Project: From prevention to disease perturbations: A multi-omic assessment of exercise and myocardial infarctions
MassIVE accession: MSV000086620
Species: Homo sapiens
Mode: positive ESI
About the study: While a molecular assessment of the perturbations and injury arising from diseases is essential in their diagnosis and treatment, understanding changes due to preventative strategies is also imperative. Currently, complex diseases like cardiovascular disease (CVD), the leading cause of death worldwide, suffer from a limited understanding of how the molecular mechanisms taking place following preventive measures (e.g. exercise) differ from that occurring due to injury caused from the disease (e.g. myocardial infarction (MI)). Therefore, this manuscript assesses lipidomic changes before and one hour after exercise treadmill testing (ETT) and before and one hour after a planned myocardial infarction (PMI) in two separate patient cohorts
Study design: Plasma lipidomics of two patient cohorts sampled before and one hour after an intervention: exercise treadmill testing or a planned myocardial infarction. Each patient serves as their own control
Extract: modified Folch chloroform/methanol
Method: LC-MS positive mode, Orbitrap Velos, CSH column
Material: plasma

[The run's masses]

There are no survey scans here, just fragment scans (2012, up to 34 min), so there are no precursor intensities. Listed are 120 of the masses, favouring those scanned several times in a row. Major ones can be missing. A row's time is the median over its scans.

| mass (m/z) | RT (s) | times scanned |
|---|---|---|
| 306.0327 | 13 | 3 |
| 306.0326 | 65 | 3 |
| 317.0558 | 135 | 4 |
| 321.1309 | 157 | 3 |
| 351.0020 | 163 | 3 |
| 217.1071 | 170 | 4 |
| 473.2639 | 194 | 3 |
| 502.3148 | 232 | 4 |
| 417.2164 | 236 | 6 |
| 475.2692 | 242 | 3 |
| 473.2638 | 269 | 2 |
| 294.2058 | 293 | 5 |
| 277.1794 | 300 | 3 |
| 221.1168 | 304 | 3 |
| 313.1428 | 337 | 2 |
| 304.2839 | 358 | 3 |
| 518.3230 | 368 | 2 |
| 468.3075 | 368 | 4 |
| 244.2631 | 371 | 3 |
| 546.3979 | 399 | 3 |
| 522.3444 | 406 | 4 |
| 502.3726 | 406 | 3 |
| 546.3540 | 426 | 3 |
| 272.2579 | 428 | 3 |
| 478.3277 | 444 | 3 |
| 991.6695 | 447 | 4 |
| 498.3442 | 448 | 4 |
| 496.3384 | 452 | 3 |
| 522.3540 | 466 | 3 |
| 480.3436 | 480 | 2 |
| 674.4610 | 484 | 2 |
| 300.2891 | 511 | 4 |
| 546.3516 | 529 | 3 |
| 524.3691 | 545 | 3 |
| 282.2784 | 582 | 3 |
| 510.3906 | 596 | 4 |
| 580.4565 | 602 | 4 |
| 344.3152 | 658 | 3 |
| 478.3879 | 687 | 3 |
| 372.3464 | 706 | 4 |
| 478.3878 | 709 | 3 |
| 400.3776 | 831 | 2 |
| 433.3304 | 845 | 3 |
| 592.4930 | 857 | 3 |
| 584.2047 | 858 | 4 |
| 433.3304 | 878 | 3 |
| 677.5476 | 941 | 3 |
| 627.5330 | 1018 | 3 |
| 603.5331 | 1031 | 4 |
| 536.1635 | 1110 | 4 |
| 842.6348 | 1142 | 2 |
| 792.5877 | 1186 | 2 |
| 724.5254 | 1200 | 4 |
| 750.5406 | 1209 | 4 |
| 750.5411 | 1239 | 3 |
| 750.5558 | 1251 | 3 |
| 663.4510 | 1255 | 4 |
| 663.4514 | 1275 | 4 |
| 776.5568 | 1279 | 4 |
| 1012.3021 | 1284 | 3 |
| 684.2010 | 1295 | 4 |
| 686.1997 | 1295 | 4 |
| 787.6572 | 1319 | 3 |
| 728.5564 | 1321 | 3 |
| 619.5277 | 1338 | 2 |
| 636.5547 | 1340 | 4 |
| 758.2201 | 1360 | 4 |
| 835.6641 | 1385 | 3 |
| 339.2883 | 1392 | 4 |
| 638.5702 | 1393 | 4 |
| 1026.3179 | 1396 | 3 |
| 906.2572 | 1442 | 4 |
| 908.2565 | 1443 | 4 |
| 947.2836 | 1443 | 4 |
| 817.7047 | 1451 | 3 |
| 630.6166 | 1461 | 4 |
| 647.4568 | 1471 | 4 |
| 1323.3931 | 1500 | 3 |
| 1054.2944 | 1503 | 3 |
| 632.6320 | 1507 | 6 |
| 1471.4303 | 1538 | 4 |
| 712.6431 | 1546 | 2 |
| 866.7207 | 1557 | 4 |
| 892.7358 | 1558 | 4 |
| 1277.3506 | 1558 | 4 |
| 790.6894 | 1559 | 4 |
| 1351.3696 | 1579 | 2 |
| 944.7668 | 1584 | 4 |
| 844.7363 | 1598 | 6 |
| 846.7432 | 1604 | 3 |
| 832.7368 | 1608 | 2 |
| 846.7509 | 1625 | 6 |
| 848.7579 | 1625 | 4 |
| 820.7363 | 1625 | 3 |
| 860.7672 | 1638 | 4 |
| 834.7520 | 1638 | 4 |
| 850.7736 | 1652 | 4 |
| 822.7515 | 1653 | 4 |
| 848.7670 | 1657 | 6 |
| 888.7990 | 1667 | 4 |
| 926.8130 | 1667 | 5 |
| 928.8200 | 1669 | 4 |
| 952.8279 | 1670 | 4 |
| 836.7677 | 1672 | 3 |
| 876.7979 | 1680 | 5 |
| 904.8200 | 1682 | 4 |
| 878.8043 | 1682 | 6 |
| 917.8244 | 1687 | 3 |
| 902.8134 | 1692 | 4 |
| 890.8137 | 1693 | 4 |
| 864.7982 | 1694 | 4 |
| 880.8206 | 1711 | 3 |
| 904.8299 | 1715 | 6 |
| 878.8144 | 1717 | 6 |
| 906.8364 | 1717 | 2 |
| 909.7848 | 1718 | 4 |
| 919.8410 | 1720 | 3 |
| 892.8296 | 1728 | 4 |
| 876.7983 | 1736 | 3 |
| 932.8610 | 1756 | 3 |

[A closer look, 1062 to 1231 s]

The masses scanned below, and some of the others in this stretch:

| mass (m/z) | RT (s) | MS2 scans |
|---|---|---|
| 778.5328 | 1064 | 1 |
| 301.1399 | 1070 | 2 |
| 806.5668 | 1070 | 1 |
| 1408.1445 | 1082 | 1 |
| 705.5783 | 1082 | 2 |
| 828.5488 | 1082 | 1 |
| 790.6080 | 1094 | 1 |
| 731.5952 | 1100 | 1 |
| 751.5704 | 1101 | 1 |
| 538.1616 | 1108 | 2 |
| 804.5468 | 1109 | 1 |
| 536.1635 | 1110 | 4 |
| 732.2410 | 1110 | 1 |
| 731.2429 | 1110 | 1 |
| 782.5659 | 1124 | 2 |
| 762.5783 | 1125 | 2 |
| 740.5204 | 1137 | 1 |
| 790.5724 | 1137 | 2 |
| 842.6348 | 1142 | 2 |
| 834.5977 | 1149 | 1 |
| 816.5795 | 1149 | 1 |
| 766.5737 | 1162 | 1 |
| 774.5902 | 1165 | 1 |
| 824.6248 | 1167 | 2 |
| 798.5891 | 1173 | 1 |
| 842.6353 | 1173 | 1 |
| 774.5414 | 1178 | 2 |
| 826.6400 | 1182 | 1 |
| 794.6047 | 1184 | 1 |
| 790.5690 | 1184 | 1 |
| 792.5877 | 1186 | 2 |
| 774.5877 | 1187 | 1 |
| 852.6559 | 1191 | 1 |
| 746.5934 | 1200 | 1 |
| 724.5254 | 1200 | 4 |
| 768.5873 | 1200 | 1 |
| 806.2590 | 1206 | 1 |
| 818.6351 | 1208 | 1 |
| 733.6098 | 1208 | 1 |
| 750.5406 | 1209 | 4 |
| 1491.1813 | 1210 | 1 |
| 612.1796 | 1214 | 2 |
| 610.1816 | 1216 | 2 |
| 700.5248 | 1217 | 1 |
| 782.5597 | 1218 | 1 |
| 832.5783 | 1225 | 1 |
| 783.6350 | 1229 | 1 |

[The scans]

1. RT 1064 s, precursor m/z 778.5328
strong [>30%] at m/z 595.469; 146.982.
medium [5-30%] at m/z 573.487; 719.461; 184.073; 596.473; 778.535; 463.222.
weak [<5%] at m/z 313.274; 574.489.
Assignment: Best ion formula, uncertain: C42H78NNaO8P+. (p = 0.51). Class: Glycerophospholipids.
Peak assignments:
  146.982: C2H5NaO4P+
  313.274: C19H37O3+
  463.222: C23H37NaO6P+
  573.487: C37H65O4+
  719.461: C39H69NaO8P+
  778.535: C42H78NNaO8P+ (precursor)

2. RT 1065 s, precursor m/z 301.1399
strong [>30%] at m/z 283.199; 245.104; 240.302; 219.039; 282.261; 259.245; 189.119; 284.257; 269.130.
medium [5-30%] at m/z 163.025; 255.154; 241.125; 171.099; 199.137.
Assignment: Best ion formula, uncertain: C16H22NaO4+. This scan alone may not settle the call.

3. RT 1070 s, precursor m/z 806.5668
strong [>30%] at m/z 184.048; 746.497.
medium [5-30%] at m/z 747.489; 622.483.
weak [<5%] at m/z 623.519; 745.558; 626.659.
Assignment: Best ion formula, uncertain: C46H81NO8P+. This scan alone may not settle the call.

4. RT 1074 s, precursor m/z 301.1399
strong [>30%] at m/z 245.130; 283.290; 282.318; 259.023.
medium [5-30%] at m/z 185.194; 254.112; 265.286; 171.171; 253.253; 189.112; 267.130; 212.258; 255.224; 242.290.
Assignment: Best ion formula, uncertain: C16H22NaO4+. This scan alone may not settle the call.

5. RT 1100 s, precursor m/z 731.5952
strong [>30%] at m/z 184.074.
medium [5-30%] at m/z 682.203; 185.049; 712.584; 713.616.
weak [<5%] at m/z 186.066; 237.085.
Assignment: Tentatively the lipid SM 36:2;O2 (C41H81N2O6P, [M+H]+). The selected precursor is its M+2 isotope peak. (p = 0.57)

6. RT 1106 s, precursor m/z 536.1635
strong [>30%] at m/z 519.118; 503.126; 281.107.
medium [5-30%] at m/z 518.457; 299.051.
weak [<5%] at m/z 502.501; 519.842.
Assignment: Reads as siloxane background ion. This scan alone may not settle the call. (p = 0.93)

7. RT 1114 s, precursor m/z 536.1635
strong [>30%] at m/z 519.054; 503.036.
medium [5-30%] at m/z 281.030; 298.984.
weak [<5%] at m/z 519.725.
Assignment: Reads as siloxane background ion. This scan alone may not settle the call. (p = 0.93)

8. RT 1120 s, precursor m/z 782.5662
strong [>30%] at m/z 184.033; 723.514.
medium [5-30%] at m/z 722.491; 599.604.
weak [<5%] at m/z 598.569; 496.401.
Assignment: Best ion formula, uncertain: C44H81NO8P+. This scan alone may not settle the call.

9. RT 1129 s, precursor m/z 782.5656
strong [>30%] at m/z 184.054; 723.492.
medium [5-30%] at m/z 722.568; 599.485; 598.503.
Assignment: Best ion formula, uncertain: C44H81NO8P+.

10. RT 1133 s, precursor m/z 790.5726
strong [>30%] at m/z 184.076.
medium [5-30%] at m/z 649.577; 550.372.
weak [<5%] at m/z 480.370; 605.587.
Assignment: Likely formula C46H80NO7P ([M+H]+, ion C46H81NO7P+). (p = 0.85). Class: Glycerophospholipids.
Peak assignments:
  184.076: C12H10NO+

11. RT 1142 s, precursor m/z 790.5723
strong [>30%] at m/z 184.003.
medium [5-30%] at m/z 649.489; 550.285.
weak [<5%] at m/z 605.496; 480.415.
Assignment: Best ion formula, uncertain: C46H81NO7P+. This scan alone may not settle the call. (p = 0.82)

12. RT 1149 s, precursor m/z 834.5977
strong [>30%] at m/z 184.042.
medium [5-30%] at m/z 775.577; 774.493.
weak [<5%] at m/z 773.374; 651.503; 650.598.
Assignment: Best ion formula, uncertain: C48H85NO8P+. This scan alone may not settle the call.

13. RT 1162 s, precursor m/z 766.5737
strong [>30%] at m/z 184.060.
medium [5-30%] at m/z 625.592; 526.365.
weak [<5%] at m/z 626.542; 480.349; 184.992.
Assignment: Best ion formula, uncertain: C44H81NO7P+. (p = 0.88). Class: Glycerophospholipids. This scan alone may not settle the call.
Peak assignments:
  184.060: C8H10NO4+
  526.365: C29H53NO5P+
  625.592: C43H77O2+

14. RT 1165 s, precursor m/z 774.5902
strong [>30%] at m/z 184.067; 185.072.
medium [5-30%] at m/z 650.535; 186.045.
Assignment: Best ion formula, uncertain: C43H83NO8P+. The selected precursor is its M+2 isotope peak.

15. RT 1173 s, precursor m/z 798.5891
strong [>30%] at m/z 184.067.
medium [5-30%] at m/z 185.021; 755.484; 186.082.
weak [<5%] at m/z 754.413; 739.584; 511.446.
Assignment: Best ion formula, uncertain: C45H83NO8P+. The selected precursor is its M+2 isotope peak.

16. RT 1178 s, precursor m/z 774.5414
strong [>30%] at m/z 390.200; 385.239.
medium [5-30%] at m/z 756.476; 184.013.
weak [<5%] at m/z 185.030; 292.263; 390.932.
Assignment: Ion formula C45H77NO7P+; adduct and structure open. This scan alone may not settle the call.

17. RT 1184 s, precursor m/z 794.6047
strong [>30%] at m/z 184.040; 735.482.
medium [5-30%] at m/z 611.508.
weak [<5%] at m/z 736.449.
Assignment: Best ion formula, uncertain: C46H85NO7P+. This scan alone may not settle the call.

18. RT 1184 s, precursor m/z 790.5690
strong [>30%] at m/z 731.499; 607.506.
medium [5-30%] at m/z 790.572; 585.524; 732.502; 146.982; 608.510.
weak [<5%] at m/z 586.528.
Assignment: Likely formula C44H82NO7P ([M+Na]+, ion C44H82NNaO7P+). (p = 0.74). Class: Glycerophospholipids.
Peak assignments:
  146.982: C2H5NaO4P+
  585.524: C39H69O3+
  731.499: C41H73NaO7P+
  790.572: C44H82NNaO7P+ (precursor)

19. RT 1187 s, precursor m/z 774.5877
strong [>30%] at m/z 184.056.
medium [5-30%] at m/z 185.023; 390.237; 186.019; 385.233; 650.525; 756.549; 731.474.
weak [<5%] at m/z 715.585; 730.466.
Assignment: Best ion formula, uncertain: C46H80NO8+. This scan alone may not settle the call.

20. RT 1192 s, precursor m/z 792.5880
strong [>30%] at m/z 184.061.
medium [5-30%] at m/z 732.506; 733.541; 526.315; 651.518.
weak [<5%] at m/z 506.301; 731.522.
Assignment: Likely the lipid PC 38:4 (C46H84NO8P, [M+H-H2O]+). (p = 0.81).
Peak assignments:
  184.061: C8H10NO4+
  732.506: C43H73O7P+•
  733.541: C43H76NO6P+•

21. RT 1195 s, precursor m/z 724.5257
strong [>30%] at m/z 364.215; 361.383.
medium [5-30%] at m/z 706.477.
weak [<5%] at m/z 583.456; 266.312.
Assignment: Ion formula C41H75NO7P+; adduct and structure open. (p = 0.91). Class: Glycerophospholipids. This scan alone may not settle the call.
Peak assignments:
  361.383: C26H49+
  364.215: C21H33O3P+•

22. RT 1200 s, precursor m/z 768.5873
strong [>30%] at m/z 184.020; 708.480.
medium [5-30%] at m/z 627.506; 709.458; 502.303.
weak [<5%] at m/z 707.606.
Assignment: Best ion formula, uncertain: C44H83NO7P+. Much of the strong signal is not assigned to this ion.

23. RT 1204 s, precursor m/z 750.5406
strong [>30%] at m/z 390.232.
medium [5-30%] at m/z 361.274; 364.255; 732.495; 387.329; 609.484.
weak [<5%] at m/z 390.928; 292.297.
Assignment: Best ion formula, uncertain: C43H77NO7P+. (p = 0.81). Class: Glycerophospholipids.
Peak assignments:
  361.274: C23H37O3+
  609.484: C33H70O7P+

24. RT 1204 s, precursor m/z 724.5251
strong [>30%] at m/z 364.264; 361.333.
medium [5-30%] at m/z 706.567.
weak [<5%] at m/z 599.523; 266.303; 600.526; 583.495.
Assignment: Best ion formula, uncertain: C41H75NO7P+. (p = 0.81). Class: Glycerophospholipids.
Peak assignments:
  361.333: C24H43NO+•
  364.264: C25H34NO+

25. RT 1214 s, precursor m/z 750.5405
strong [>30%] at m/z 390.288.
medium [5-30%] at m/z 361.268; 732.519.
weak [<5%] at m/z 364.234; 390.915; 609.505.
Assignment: Best ion formula, uncertain: C43H77NO7P+. (p = 0.68)

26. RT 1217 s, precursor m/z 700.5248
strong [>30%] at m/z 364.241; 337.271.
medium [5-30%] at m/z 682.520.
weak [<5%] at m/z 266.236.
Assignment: Ion formula C39H75NO7P+; adduct and structure open.

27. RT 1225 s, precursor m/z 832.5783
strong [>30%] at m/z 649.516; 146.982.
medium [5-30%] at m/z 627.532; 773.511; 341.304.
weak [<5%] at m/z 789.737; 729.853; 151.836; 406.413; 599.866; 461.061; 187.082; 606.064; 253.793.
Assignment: Ion formula C46H84NNaO8P+; adduct and structure open. (p = 0.91). Class: Glycerophospholipids.
Peak assignments:
  146.982: C2H5NaO4P+
  341.304: C21H41O3+
  773.511: C43H75NaO8P+

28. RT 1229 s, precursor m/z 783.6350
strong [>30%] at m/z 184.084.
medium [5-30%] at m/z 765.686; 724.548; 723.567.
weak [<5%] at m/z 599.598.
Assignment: Likely formula C45H87N2O6P ([M+H]+, ion C45H88N2O6P+). (p = 0.85). Class: Sphingolipids. This scan alone may not settle the call.
Peak assignments:
  184.084: C8H12N2O3+•
  723.567: C43H80O6P+

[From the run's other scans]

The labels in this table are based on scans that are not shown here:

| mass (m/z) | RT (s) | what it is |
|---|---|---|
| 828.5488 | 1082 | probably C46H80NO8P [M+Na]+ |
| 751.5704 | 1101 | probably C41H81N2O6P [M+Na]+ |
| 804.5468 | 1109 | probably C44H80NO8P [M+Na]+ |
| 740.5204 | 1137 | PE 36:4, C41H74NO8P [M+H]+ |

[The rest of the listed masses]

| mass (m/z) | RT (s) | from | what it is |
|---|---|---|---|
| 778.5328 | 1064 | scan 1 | tentatively C42H78NNaO8P+ |
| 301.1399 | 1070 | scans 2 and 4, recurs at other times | tentatively C16H22NaO4+ (perhaps background, or a peak's tail) |
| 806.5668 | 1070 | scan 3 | tentatively C46H81NO8P+ |
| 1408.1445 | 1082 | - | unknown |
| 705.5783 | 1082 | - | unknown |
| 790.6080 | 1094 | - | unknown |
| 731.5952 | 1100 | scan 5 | perhaps an isotope peak of C41H82N2O6P+ |
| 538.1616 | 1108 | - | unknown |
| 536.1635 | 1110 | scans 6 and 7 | probably a siloxane background ion |
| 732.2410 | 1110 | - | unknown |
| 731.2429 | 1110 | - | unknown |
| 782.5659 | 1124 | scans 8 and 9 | tentatively C44H81NO8P+ |
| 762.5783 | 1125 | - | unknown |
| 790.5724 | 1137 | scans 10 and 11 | probably C46H80NO7P [M+H]+ |
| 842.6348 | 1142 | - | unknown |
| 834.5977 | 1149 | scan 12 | tentatively C48H85NO8P+ |
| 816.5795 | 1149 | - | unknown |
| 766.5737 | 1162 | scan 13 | tentatively C44H81NO7P+ |
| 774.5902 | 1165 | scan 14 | perhaps an isotope peak of C43H83NO8P+ |
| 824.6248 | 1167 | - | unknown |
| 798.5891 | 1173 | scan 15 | perhaps an isotope peak of C45H83NO8P+ |
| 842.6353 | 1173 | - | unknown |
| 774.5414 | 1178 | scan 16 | probably C45H77NO7P+ |
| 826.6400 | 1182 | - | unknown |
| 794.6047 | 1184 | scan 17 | tentatively C46H85NO7P+ |
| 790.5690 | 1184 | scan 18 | probably C44H82NO7P [M+Na]+ |
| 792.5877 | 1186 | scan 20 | likely PC 38:4, C46H84NO8P [M+H-H2O]+ |
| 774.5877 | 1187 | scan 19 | tentatively C46H80NO8+ |
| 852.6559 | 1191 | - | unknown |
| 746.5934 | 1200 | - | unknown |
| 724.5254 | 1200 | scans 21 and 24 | probably C41H75NO7P+ |
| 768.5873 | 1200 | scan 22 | tentatively C44H83NO7P+ (the spectrum may be mixed) |
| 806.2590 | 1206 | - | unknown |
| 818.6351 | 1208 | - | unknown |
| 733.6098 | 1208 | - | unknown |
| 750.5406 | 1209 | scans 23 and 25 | tentatively C43H77NO7P+ |
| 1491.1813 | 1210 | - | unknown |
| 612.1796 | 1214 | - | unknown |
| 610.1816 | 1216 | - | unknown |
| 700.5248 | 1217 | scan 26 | probably C39H75NO7P+ |
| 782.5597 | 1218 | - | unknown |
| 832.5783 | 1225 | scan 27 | C46H84NNaO8P+ |
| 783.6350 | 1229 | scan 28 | probably C45H87N2O6P [M+H]+ |